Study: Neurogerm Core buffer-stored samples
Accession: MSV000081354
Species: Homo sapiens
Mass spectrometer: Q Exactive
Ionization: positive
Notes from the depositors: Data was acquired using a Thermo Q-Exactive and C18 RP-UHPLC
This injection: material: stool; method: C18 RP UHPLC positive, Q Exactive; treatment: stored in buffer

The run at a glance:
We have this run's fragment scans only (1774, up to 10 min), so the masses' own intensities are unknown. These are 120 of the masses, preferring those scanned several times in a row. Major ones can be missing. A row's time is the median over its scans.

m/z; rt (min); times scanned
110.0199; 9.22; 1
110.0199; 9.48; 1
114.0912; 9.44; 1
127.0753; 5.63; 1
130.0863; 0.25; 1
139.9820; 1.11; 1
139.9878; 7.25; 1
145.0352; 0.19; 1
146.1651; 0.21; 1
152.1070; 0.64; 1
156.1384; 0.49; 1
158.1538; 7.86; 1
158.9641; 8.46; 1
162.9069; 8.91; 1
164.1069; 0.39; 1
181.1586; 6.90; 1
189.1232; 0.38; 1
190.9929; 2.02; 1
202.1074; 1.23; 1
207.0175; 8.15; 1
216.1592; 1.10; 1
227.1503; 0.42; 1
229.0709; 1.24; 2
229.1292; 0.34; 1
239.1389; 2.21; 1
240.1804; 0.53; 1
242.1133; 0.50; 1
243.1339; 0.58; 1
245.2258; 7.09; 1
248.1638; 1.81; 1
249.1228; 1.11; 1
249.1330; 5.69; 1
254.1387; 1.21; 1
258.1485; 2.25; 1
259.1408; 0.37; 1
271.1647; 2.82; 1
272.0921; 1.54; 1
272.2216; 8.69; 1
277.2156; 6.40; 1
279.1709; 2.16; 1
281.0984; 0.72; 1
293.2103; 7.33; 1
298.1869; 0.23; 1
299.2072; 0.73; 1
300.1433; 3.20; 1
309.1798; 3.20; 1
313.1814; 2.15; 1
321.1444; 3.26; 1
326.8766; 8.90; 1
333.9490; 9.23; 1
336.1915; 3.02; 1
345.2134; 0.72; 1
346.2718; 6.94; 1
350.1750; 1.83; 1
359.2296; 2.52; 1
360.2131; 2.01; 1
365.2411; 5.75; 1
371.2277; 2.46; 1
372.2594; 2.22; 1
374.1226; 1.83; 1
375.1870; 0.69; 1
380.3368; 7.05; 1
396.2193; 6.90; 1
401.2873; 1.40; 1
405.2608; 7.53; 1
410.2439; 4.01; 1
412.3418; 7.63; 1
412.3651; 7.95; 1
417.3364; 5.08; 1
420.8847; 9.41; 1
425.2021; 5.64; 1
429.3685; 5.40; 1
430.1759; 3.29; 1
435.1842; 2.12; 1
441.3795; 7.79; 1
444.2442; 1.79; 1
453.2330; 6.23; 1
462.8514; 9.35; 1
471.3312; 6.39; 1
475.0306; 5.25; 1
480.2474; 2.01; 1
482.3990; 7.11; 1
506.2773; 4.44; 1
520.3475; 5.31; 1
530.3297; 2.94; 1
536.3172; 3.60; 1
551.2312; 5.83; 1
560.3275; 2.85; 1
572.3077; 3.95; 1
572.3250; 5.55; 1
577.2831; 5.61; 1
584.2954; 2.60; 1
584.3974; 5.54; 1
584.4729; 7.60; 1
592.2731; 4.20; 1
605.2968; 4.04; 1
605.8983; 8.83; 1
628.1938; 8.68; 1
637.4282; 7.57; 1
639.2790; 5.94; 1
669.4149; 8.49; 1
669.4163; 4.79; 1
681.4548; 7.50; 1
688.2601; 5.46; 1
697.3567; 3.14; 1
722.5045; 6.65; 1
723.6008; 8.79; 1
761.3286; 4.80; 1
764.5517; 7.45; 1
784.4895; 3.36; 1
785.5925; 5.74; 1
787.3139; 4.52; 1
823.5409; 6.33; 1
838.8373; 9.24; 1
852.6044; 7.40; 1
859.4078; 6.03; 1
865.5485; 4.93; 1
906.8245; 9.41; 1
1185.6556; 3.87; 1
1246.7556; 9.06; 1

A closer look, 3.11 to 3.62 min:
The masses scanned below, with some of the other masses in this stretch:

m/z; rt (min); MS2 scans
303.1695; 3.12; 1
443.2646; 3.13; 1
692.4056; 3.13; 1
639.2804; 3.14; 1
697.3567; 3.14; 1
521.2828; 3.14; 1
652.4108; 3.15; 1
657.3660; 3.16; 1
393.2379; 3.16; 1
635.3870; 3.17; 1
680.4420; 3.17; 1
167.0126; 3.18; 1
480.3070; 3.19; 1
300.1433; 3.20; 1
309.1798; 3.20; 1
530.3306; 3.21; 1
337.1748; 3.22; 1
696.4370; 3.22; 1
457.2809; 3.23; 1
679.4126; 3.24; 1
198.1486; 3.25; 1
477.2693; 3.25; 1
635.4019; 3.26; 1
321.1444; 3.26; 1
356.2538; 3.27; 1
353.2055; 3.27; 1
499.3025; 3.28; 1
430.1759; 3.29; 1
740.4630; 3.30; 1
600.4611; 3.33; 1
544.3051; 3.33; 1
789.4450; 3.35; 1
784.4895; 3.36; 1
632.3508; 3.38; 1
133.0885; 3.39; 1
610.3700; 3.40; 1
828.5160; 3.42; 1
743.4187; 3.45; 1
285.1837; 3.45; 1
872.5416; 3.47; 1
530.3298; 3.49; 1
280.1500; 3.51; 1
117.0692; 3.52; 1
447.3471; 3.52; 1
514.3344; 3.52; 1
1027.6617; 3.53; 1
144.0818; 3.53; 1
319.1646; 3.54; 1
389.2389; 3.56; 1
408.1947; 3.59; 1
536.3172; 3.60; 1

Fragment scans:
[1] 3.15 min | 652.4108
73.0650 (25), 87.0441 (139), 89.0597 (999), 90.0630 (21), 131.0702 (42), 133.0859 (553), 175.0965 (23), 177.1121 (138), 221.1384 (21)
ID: C28H58O15, [M+NH4]+: HO-PEG14-OH or an isomer (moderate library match). OCCOCCOCCOCCOCCOCCOCCOCCOCCOCCOCCOCCOCCOCCO.
Assigned peaks: 221.1384: C10H21O5+ | 177.1121: C8H17O4+ | 175.0965: C8H15O4+ | 133.0859: C6H13O3+ | 131.0702: C6H11O3+ | 89.0597: C4H9O2+ | 87.0441: C4H7O2+ | 73.0650: C4H9O+

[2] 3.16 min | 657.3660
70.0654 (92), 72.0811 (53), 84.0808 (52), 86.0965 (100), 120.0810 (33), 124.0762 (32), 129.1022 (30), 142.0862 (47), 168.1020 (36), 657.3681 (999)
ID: Elutes with scan 1, and the two masses fit one molecule, C28H58O15, as [M+NH4]+ there and [M+Na]+ here. From this scan alone: Low-mass fragments fit 142.0862 C7H12NO2+, 129.1022 C6H13N2O+, 124.0762 C7H10NO+, 120.0810 C8H10N+, 86.0965 C5H12N+, 84.0808 C5H10N+, 72.0811 C4H10N+, 70.0654 C4H8N+. Often a marker: 120.0810 (phenylalanine immonium), 86.0965 (leucine or isoleucine immonium), 84.0808 (lysine or pipecolate immonium); isomers are possible.

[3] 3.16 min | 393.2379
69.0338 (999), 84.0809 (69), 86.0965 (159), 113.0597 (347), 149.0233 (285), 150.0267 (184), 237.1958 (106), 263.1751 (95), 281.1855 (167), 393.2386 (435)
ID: [M+H]+ of C21H32N2O5; best candidate, uncertain: CC(C)CNCC(O)C(Cc1ccccc1)NC(=O)OC1COC2OCCC12.
Possible structures for C21H32N2O5 [M+H]+ (probability): CC(C)CNCC(O)C(Cc1ccccc1)NC(=O)OC1COC2OCCC12, p=0.53 | something else, p=0.47
Assigned peaks: 393.2386: precursor | 281.1855: C15H25N2O3+ loss of C6H8O2 | 263.1751: C15H23N2O2+ loss of C6H10O3 | 237.1958: C14H25N2O+ loss of C7H8O4 | 149.0233: C8H5O3+ | 113.0597: C6H9O2+ | 86.0965: C5H12N+ | 84.0809: C5H10N+ | 69.0338: C4H5O+

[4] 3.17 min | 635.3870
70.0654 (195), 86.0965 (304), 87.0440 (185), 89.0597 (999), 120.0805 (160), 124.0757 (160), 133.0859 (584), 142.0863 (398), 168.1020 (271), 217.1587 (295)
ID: Low-mass fragments fit 142.0863 C7H12NO2+, 133.0859 C6H13O3+, 124.0757 C7H10NO+, 120.0805 C8H10N+, 89.0597 C4H9O2+, 87.0440 C4H7O2+, 86.0965 C5H12N+, 70.0654 C4H8N+. Often a marker: 133.0859 (polyethylene glycol unit), 120.0805 (phenylalanine immonium), 89.0597 (polyethylene glycol unit); isomers are possible.

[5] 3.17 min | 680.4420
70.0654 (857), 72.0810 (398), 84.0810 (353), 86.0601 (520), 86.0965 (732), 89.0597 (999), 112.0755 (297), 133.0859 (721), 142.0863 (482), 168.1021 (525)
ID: Ion formula probably C30H66NO15+. Class: Organooxygen compounds. A better scan would help confirm this.
Assigned peaks: 168.1021: C9H14NO2+ | 133.0859: C6H13O3+ | 89.0597: C4H9O2+

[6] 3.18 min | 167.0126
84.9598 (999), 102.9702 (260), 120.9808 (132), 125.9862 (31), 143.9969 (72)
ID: Reads as inorganic or metal-containing ion.

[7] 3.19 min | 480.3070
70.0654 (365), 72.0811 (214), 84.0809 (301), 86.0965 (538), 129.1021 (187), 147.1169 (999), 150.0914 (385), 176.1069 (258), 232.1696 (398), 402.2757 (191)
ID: Ranked ion formulas (unconfirmed): C25H42N3O6+, score 0.77. Top candidate: [M+H]+ of C25H41N3O6. Under C25H42N3O6+: assigned product ions: 402.2757 C23H36N3O3+, 232.1696 C15H22NO+, 176.1069 C11H14NO+, 150.0914 C9H12NO+, 147.1169 C11H15+, 129.1021 C6H13N2O+, 86.0965 C5H12N+, 84.0809 C5H10N+, 72.0811 C4H10N+, 70.0654 C4H8N+.

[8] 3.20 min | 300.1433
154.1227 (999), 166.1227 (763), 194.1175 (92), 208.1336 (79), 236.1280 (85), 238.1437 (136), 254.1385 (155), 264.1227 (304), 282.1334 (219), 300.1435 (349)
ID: Likely formula C14H21NO6 ([M+H]+, ion C14H22NO6+).
Assigned peaks: 300.1435: precursor | 282.1334: C14H20NO5+ loss of H2O | 264.1227: C14H18NO4+ loss of 2 H2O | 254.1385: C13H20NO4+ loss of CH2O2 | 238.1437: C13H20NO3+ loss of CH2O3 | 236.1280: C13H18NO3+ loss of CH2O2 + H2O | 208.1336: C12H18NO2+ loss of C2H4O4 | 194.1175: C11H16NO2+ loss of C3H6O4 | 166.1227: C10H16NO+ loss of C4H6O5 | 154.1227: C9H16NO+ loss of C5H6O5

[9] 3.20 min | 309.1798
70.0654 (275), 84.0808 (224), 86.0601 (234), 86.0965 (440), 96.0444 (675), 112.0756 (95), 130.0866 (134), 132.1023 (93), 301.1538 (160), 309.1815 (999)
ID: Ion formula probably C16H25N2O4+.
Assigned peaks: 309.1815: precursor | 132.1023: C6H14NO2+ loss of C10H11NO2 | 130.0866: C6H12NO2+ loss of C10H13NO2 | 112.0756: C6H10NO+ loss of C10H15NO3 | 96.0444: C5H6NO+ | 86.0965: C5H12N+ | 86.0601: C4H8NO+ | 84.0808: C5H10N+ | 70.0654: C4H8N+

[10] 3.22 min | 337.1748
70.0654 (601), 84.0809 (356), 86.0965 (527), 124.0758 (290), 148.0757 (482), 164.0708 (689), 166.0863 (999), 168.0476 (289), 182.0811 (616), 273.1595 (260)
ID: Likely formula C17H24N2O5 ([M+H]+, ion C17H25N2O5+). A better scan would help confirm this.
Assigned peaks: 273.1595: C16H21N2O2+ loss of CH2O2 + H2O | 182.0811: C9H12NO3+ loss of C8H13NO2 | 166.0863: C9H12NO2+ loss of C8H13NO3 | 164.0708: C9H10NO2+ loss of C8H15NO3 | 148.0757: C9H10NO+ loss of C8H15NO4 | 124.0758: C7H10NO+ | 86.0965: C5H12N+ | 84.0809: C5H10N+ | 70.0654: C4H8N+

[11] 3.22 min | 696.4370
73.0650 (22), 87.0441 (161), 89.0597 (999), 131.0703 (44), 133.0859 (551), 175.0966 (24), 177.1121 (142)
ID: Likely HO-PEG15-OH, OCCOCCOCCOCCOCCOCCOCCOCCOCCOCCOCCOCCOCCOCCOCCO (C30H62O16, [M+NH4]+).
Possible structures for C30H62O16 [M+NH4]+ (probability): HO-PEG15-OH, OCCOCCOCCOCCOCCOCCOCCOCCOCCOCCOCCOCCOCCOCCOCCO, p=0.89 | something else, p=0.11
Assigned peaks: 177.1121: C8H17O4+ | 133.0859: C6H13O3+ | 131.0703: C6H11O3+ | 89.0597: C4H9O2+ | 87.0441: C4H7O2+

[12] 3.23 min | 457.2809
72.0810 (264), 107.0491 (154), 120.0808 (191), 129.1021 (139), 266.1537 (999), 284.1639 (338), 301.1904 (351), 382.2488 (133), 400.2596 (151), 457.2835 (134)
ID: Likely formula C25H36N4O4 ([M+H]+, ion C25H37N4O4+).
Assigned peaks: 457.2835: precursor | 400.2596: C23H34N3O3+ loss of C2H3NO | 382.2488: C23H32N3O2+ loss of C2H5NO2 | 301.1904: C18H25N2O2+ loss of C7H12N2O2 | 284.1639: C18H22NO2+ loss of C7H15N3O2 | 266.1537: C18H20NO+ loss of C7H17N3O3 | 129.1021: C6H13N2O+ | 120.0808: C8H10N+ | 107.0491: C7H7O+ | 72.0810: C4H10N+

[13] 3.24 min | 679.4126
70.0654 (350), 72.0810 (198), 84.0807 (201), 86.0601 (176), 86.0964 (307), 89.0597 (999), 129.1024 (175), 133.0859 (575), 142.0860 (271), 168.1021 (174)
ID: Low-mass fragments fit 133.0859 C6H13O3+, 129.1024 C6H13N2O+, 89.0597 C4H9O2+, 86.0964 C5H12N+, 86.0601 C4H8NO+, 84.0807 C5H10N+, 72.0810 C4H10N+, 70.0654 C4H8N+. Often a marker: 133.0859 (polyethylene glycol unit), 89.0597 (polyethylene glycol unit), 86.0964 (leucine or isoleucine immonium); isomers are possible.

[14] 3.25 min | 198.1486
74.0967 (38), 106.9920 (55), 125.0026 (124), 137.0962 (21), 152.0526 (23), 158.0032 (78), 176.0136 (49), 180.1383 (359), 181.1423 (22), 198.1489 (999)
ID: Ion formula probably C11H20NO2+. The call may need more than this one scan.
Assigned peaks: 198.1489: precursor | 180.1383: C11H18NO+ loss of H2O | 137.0962: C9H13O+ loss of C2H7NO | 74.0967: C4H12N+ loss of C7H8O2

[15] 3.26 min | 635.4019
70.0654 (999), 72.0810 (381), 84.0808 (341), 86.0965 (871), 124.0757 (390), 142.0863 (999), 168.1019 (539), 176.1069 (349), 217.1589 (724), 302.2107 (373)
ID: Low-mass fragments fit 142.0863 C7H12NO2+, 124.0757 C7H10NO+, 86.0965 C5H12N+, 84.0808 C5H10N+, 72.0810 C4H10N+, 70.0654 C4H8N+. Often a marker: 86.0965 (leucine or isoleucine immonium), 84.0808 (lysine or pipecolate immonium), 70.0654 (proline immonium); isomers are possible. Ranked ion formulas (unconfirmed): C33H55N4O8+, score 0.28.

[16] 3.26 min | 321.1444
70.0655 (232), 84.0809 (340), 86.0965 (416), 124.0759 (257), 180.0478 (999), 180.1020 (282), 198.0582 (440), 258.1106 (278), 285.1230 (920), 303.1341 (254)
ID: Ion formula probably C16H21N2O5+. A better scan would help confirm this.
Assigned peaks: 303.1341: C16H19N2O4+ loss of H2O | 285.1230: C16H17N2O3+ loss of 2 H2O | 180.1020: C10H14NO2+ loss of C6H7NO3 | 124.0759: C7H10NO+ loss of C9H11NO4 | 86.0965: C5H12N+ | 84.0809: C5H10N+ | 70.0655: C4H8N+

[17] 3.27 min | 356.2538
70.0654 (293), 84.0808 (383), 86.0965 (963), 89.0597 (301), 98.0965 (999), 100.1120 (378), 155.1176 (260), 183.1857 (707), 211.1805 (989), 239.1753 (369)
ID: Ion formula probably C18H34N3O4+.
Assigned peaks: 239.1753: C13H23N2O2+ loss of C5H11NO2 | 211.1805: C12H23N2O+ loss of C6H11NO3 | 183.1857: C11H23N2+ loss of C7H11NO4 | 155.1176: C8H15N2O+ | 100.1120: C6H14N+ | 98.0965: C6H12N+ | 86.0965: C5H12N+ | 84.0808: C5H10N+ | 70.0654: C4H8N+

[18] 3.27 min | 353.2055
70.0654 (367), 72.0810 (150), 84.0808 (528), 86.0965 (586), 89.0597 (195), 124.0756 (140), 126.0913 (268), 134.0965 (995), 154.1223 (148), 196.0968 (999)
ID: Ion formula probably C18H29N2O5+. A better scan would help confirm this.
Assigned peaks: 196.0968: C10H14NO3+ loss of C8H15NO2 | 154.1223: C9H16NO+ loss of C9H13NO4 | 134.0965: C9H12N+ | 126.0913: C7H12NO+ | 124.0756: C7H10NO+ | 86.0965: C5H12N+ | 84.0808: C5H10N+ | 72.0810: C4H10N+ | 70.0654: C4H8N+

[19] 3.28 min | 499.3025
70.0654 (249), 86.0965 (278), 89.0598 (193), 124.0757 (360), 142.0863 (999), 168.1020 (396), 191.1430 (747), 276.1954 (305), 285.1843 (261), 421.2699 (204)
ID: Ion formula probably C25H43N2O8+.
Assigned peaks: 421.2699: C23H37N2O5+ loss of C2H6O3 | 276.1954: C17H26NO2+ | 191.1430: C13H19O+ | 168.1020: C9H14NO2+ | 142.0863: C7H12NO2+ | 124.0757: C7H10NO+ | 89.0598: C4H9O2+ | 86.0965: C5H12N+ | 70.0654: C4H8N+

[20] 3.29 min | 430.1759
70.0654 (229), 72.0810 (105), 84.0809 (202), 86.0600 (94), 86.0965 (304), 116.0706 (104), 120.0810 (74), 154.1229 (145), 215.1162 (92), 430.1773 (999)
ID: Ranked ion formulas (unconfirmed): C25H24N3O4+, score 0.86. Top candidate: [M+H]+ of C25H23N3O4. Under C25H24N3O4+: assigned product ions: 154.1229 C9H16NO+, 120.0810 C8H10N+, 116.0706 C5H10NO2+, 86.0965 C5H12N+, 86.0600 C4H8NO+, 84.0809 C5H10N+, 72.0810 C4H10N+, 70.0654 C4H8N+.

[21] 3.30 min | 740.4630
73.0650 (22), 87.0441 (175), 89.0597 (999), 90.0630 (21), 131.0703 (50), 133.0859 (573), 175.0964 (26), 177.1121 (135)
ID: Likely HO-PEG16-OH, OCCOCCOCCOCCOCCOCCOCCOCCOCCOCCOCCOCCOCCOCCOCCOCCO (C32H66O17, [M+NH4]+).
Possible structures for C32H66O17 [M+NH4]+ (probability): HO-PEG16-OH, OCCOCCOCCOCCOCCOCCOCCOCCOCCOCCOCCOCCOCCOCCOCCOCCO, p=0.84 | something else, p=0.16
Assigned peaks: 177.1121: C8H17O4+ | 133.0859: C6H13O3+ | 131.0703: C6H11O3+ | 89.0597: C4H9O2+ | 87.0441: C4H7O2+

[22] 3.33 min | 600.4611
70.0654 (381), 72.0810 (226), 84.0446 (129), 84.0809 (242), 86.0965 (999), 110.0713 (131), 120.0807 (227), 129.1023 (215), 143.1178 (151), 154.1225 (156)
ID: Low-mass fragments fit 154.1225 C9H16NO+, 143.1178 C7H15N2O+, 129.1023 C6H13N2O+, 120.0807 C8H10N+, 110.0713 C5H8N3+, 86.0965 C5H12N+, 84.0809 C5H10N+, 84.0446 C4H6NO+, 72.0810 C4H10N+, 70.0654 C4H8N+. Often a marker: 120.0807 (phenylalanine immonium), 86.0965 (leucine or isoleucine immonium), 84.0809 (lysine or pipecolate immonium); isomers are possible.

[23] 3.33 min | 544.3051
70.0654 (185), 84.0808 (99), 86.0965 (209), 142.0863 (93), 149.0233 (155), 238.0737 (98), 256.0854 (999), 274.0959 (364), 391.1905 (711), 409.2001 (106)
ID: Low-mass fragments fit 142.0863 C7H12NO2+, 86.0965 C5H12N+, 84.0808 C5H10N+, 70.0654 C4H8N+. Often a marker: 86.0965 (leucine or isoleucine immonium), 70.0654 (proline immonium); isomers are possible.

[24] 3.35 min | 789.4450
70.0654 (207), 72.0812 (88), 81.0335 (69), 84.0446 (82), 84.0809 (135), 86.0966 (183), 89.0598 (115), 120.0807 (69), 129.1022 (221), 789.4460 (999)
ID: Low-mass fragments fit 129.1022 C6H13N2O+, 120.0807 C8H10N+, 89.0598 C4H9O2+, 86.0966 C5H12N+, 84.0809 C5H10N+, 84.0446 C4H6NO+, 81.0335 C5H5O+, 72.0812 C4H10N+, 70.0654 C4H8N+. Often a marker: 120.0807 (phenylalanine immonium), 89.0598 (polyethylene glycol unit), 86.0966 (leucine or isoleucine immonium); isomers are possible.

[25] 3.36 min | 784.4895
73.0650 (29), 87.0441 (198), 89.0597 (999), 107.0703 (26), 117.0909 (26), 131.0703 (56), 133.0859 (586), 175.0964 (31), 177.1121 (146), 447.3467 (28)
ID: Likely HO-PEG17-OH, OCCOCCOCCOCCOCCOCCOCCOCCOCCOCCOCCOCCOCCOCCOCCOCCOCCO (C34H70O18, [M+NH4]+).
Possible structures for C34H70O18 [M+NH4]+ (probability): HO-PEG17-OH, OCCOCCOCCOCCOCCOCCOCCOCCOCCOCCOCCOCCOCCOCCOCCOCCOCCO, p=0.87 | something else, p=0.13
Assigned peaks: 177.1121: C8H17O4+ | 133.0859: C6H13O3+ | 131.0703: C6H11O3+ | 89.0597: C4H9O2+ | 87.0441: C4H7O2+

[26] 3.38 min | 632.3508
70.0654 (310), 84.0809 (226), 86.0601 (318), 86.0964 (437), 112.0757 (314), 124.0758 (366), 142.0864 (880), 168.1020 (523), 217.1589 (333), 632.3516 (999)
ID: Low-mass fragments fit 142.0864 C7H12NO2+, 124.0758 C7H10NO+, 112.0757 C6H10NO+, 86.0964 C5H12N+, 86.0601 C4H8NO+, 84.0809 C5H10N+, 70.0654 C4H8N+. Often a marker: 86.0964 (leucine or isoleucine immonium), 84.0809 (lysine or pipecolate immonium), 70.0654 (proline immonium); isomers are possible.

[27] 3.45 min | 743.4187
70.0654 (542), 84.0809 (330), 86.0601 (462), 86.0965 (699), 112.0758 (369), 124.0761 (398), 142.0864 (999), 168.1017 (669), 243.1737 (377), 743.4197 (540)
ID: Low-mass fragments fit 142.0864 C7H12NO2+, 124.0761 C7H10NO+, 112.0758 C6H10NO+, 86.0965 C5H12N+, 86.0601 C4H8NO+, 84.0809 C5H10N+, 70.0654 C4H8N+. Often a marker: 86.0965 (leucine or isoleucine immonium), 84.0809 (lysine or pipecolate immonium), 70.0654 (proline immonium); isomers are possible.

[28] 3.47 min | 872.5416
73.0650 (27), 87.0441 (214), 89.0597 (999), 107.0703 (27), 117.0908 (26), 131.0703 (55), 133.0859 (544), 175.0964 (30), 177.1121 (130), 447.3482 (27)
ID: Likely OCCOCCOCCOCCOCCOCCOCCOCCOCCOCCOCCOCCOCCOCCOCCOCCOCCOCCOCCO (C38H78O20, [M+NH4]+).
Possible structures for C38H78O20 [M+NH4]+ (probability): OCCOCCOCCOCCOCCOCCOCCOCCOCCOCCOCCOCCOCCOCCOCCOCCOCCOCCOCCO, p=0.73 | something else, p=0.27
Assigned peaks: 177.1121: C8H17O4+ | 133.0859: C6H13O3+ | 131.0703: C6H11O3+ | 89.0597: C4H9O2+ | 87.0441: C4H7O2+

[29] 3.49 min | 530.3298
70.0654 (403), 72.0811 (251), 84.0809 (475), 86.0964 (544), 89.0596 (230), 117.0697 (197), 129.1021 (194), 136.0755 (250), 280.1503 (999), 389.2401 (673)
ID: Ion formula probably C29H42F2N5O2+.
Possible structures for C29H41F2N5O2 [M+H]+ (probability): CC(C)c1nnc(CO)n1C1CC2CCC(C1)N2CCC(NC(=O)C1CCC(F)(F)CC1)c1ccccc1, p=0.22 | Cc1nnc(C(C)(C)O)n1C1CC2CCC(C1)N2CCC(NC(=O)C1CCC(F)(F)CC1)c1ccccc1 (in silico), p=0.05 | Cc1nnc(C(C)CO)n1C1CC2CCC(C1)N2CCC(NC(=O)C1CCC(F)(F)CC1)c1ccccc1 (in silico), p=0.04 | something else, p=0.69
Assigned peaks: 136.0755: C8H10NO+ | 129.1021: C6H13N2O+ | 117.0697: C9H9+ | 86.0964: C5H12N+ | 84.0809: C5H10N+ | 72.0811: C4H10N+ | 70.0654: C4H8N+

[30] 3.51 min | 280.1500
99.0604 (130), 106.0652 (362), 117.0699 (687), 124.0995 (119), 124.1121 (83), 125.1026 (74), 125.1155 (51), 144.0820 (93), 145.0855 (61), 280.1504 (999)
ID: Low-mass fragments fit 124.1121 C8H14N+. Ranked ion formulas (unconfirmed): C10H22N3O6+, score 0.13.

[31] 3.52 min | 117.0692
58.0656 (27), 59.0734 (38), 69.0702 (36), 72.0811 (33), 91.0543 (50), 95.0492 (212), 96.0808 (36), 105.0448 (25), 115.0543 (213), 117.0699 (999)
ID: Ion formula probably C9H9+. The call may need more than this one scan.

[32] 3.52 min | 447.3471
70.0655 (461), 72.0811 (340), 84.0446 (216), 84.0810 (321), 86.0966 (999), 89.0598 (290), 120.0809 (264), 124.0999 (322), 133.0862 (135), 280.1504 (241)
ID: Low-mass fragments fit 133.0862 C6H13O3+, 120.0809 C8H10N+, 89.0598 C4H9O2+, 86.0966 C5H12N+, 84.0810 C5H10N+, 84.0446 C4H6NO+, 72.0811 C4H10N+, 70.0655 C4H8N+. Often a marker: 120.0809 (phenylalanine immonium), 89.0598 (polyethylene glycol unit), 86.0966 (leucine or isoleucine immonium); isomers are possible.

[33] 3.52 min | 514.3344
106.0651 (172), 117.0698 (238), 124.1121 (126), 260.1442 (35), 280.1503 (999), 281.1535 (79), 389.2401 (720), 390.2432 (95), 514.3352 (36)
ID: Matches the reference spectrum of Maraviroc. Formula C29H41F2N5O, ion [M+H]+, structure O=C(NC(CCN1C2CCC1CC(n1c(C)nnc1C(C)C)C2)c1ccccc1)C1CCC(F)(F)CC1.
Assigned peaks: 514.3352: precursor | 124.1121: C8H14N+ | 117.0698: C9H9+ | 106.0651: C7H8N+

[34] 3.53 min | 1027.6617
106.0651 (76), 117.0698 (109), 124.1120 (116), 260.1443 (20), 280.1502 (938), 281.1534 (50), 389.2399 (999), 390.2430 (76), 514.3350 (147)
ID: Elutes with scan 33, and the two masses fit one molecule, C29H41F2N5O, as [M+H]+ there and [2M+H]+ here. [2M+H]+ of C29H41F2N5O; best candidate, uncertain: Maraviroc, Cc1nnc(C(C)C)n1C1CC2CCC(C1)N2CCC(NC(=O)C1CCC(F)(F)CC1)c1ccccc1. This ion alone may not settle the call.
Assigned peaks: 124.1120: C8H14N+ | 117.0698: C9H9+ | 106.0651: C7H8N+

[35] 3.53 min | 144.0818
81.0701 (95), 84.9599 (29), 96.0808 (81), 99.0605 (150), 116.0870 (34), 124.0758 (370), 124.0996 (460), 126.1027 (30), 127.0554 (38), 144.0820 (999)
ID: Neutral losses: HF to 124.0758, CH3NO to 99.0605. Low-mass fragments fit 124.0758 C7H10NO+.

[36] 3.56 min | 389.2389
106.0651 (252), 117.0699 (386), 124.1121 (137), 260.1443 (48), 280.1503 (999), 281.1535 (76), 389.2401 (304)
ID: Low-mass fragments fit 124.1121 C8H14N+, 117.0699 C9H9+, 106.0651 C7H8N+. Ranked ion formulas (unconfirmed): C17H33N4O6+, score 0.42.

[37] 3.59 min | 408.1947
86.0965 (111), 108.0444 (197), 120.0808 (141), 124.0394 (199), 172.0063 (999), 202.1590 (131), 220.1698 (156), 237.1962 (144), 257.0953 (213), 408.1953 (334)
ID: [M+H]+ of C20H29N3O4S; a weak lead is CC(C)CN(CC(O)C(N)Cc1ccccc1)S(=O)(=O)c1ccc(N)c(O)c1 or something close to it.
Possible structures for C20H29N3O4S [M+H]+ (probability): CC(C)CN(CC(O)C(N)Cc1ccccc1)S(=O)(=O)c1ccc(N)c(O)c1, p=0.27 | CC(C)CN(CC(O)C(N)Cc1ccccc1)S(=O)(=O)c1ccc(O)c(N)c1, p=0.11 | CC(C)CN(CC(O)C(N)Cc1ccccc1)S(=O)(=O)c1ccc(NO)cc1, p=0.04 | something else, p=0.58
Assigned peaks: 408.1953: precursor | 257.0953: C11H17N2O3S+ loss of C9H13NO | 237.1962: C14H25N2O+ loss of C6H5NO3S | 220.1698: C14H22NO+ loss of C6H8N2O3S | 202.1590: C14H20N+ | 172.0063: C6H6NO3S+ | 124.0394: C6H6NO2+ | 120.0808: C8H10N+ | 108.0444: C6H6NO+ | 86.0965: C5H12N+

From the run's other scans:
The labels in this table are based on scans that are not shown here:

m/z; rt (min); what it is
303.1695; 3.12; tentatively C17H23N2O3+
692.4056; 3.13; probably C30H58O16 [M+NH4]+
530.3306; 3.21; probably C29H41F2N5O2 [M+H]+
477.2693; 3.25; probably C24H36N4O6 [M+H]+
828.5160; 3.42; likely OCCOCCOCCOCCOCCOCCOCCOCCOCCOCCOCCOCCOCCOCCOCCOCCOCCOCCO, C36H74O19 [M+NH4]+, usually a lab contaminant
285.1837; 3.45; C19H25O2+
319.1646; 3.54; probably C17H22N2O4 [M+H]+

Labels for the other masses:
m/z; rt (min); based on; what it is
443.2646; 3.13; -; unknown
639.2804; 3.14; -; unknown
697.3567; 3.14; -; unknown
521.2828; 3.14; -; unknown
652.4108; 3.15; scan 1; tentatively HO-PEG14-OH or an isomer, C28H58O15 [M+NH4]+, usually a lab contaminant
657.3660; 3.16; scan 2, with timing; probably [M+Na]+ of the molecule that gives 652.4108 (tentatively HO-PEG14-OH or an isomer), usually a lab contaminant
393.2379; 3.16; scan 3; tentatively CC(C)CNCC(O)C(Cc1ccccc1)NC(=O)OC1COC2OCCC12, C21H32N2O5 [M+H]+
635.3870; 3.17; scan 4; unknown
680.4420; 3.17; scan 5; tentatively C30H66NO15+
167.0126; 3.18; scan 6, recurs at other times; probably an inorganic or metal-containing ion (perhaps background, or a peak's tail)
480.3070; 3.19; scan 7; unknown
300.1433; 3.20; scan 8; probably C14H21NO6 [M+H]+
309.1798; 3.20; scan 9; tentatively C16H25N2O4+
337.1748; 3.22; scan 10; probably C17H24N2O5 [M+H]+
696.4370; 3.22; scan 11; likely HO-PEG15-OH, C30H62O16 [M+NH4]+, usually a lab contaminant
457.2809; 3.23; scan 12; probably C25H36N4O4 [M+H]+
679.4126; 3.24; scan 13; unknown
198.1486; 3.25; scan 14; tentatively C11H20NO2+
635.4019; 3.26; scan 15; unknown
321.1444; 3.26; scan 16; tentatively C16H21N2O5+
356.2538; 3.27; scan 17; tentatively C18H34N3O4+
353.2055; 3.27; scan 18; tentatively C18H29N2O5+
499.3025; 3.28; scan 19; tentatively C25H43N2O8+
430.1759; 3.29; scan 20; unknown
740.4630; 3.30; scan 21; likely HO-PEG16-OH, C32H66O17 [M+NH4]+, usually a lab contaminant
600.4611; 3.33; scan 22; unknown
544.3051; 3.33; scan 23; unknown
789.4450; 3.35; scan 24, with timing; probably [M+Na]+ of the molecule that gives 784.4895 (likely HO-PEG17-OH), usually a lab contaminant
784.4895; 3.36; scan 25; likely HO-PEG17-OH, C34H70O18 [M+NH4]+, usually a lab contaminant
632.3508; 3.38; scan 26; unknown
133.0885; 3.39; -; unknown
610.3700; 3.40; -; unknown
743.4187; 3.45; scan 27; unknown
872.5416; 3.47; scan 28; likely OCCOCCOCCOCCOCCOCCOCCOCCOCCOCCOCCOCCOCCOCCOCCOCCOCCOCCOCCO, C38H78O20 [M+NH4]+, usually a lab contaminant
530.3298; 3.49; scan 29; tentatively C29H42F2N5O2+
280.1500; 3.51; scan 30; unknown
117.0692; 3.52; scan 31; tentatively C9H9+
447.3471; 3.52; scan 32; unknown
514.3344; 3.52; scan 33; putatively Maraviroc, C29H41F2N5O [M+H]+
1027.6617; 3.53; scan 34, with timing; probably [2M+H]+ of the molecule that gives 514.3344 (putatively Maraviroc)
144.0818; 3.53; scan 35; unknown
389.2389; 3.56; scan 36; unknown
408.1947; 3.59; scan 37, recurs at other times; tentatively CC(C)CN(CC(O)C(N)Cc1ccccc1)S(=O)(=O)c1ccc(N)c(O)c1 or an isomer, C20H29N3O4S [M+H]+ (perhaps background, or a peak's tail)
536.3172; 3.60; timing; probably [M+Na]+ of the molecule that gives 514.3344 (putatively Maraviroc)

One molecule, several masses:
- At 3.15 min, 2 masses probably come from one molecule, tentatively HO-PEG14-OH or an isomer (C28H58O15), usually a lab contaminant: 652.4108 [M+NH4]+ and 657.3660 [M+Na]+.
- At 3.36 min, 2 masses probably come from one molecule, likely HO-PEG17-OH (C34H70O18), usually a lab contaminant: 784.4895 [M+NH4]+ and 789.4450 [M+Na]+.
- At 3.52 min, 3 masses probably come from one molecule, putatively Maraviroc (C29H41F2N5O): 514.3344 [M+H]+, 536.3172 [M+Na]+ and 1027.6617 [2M+H]+.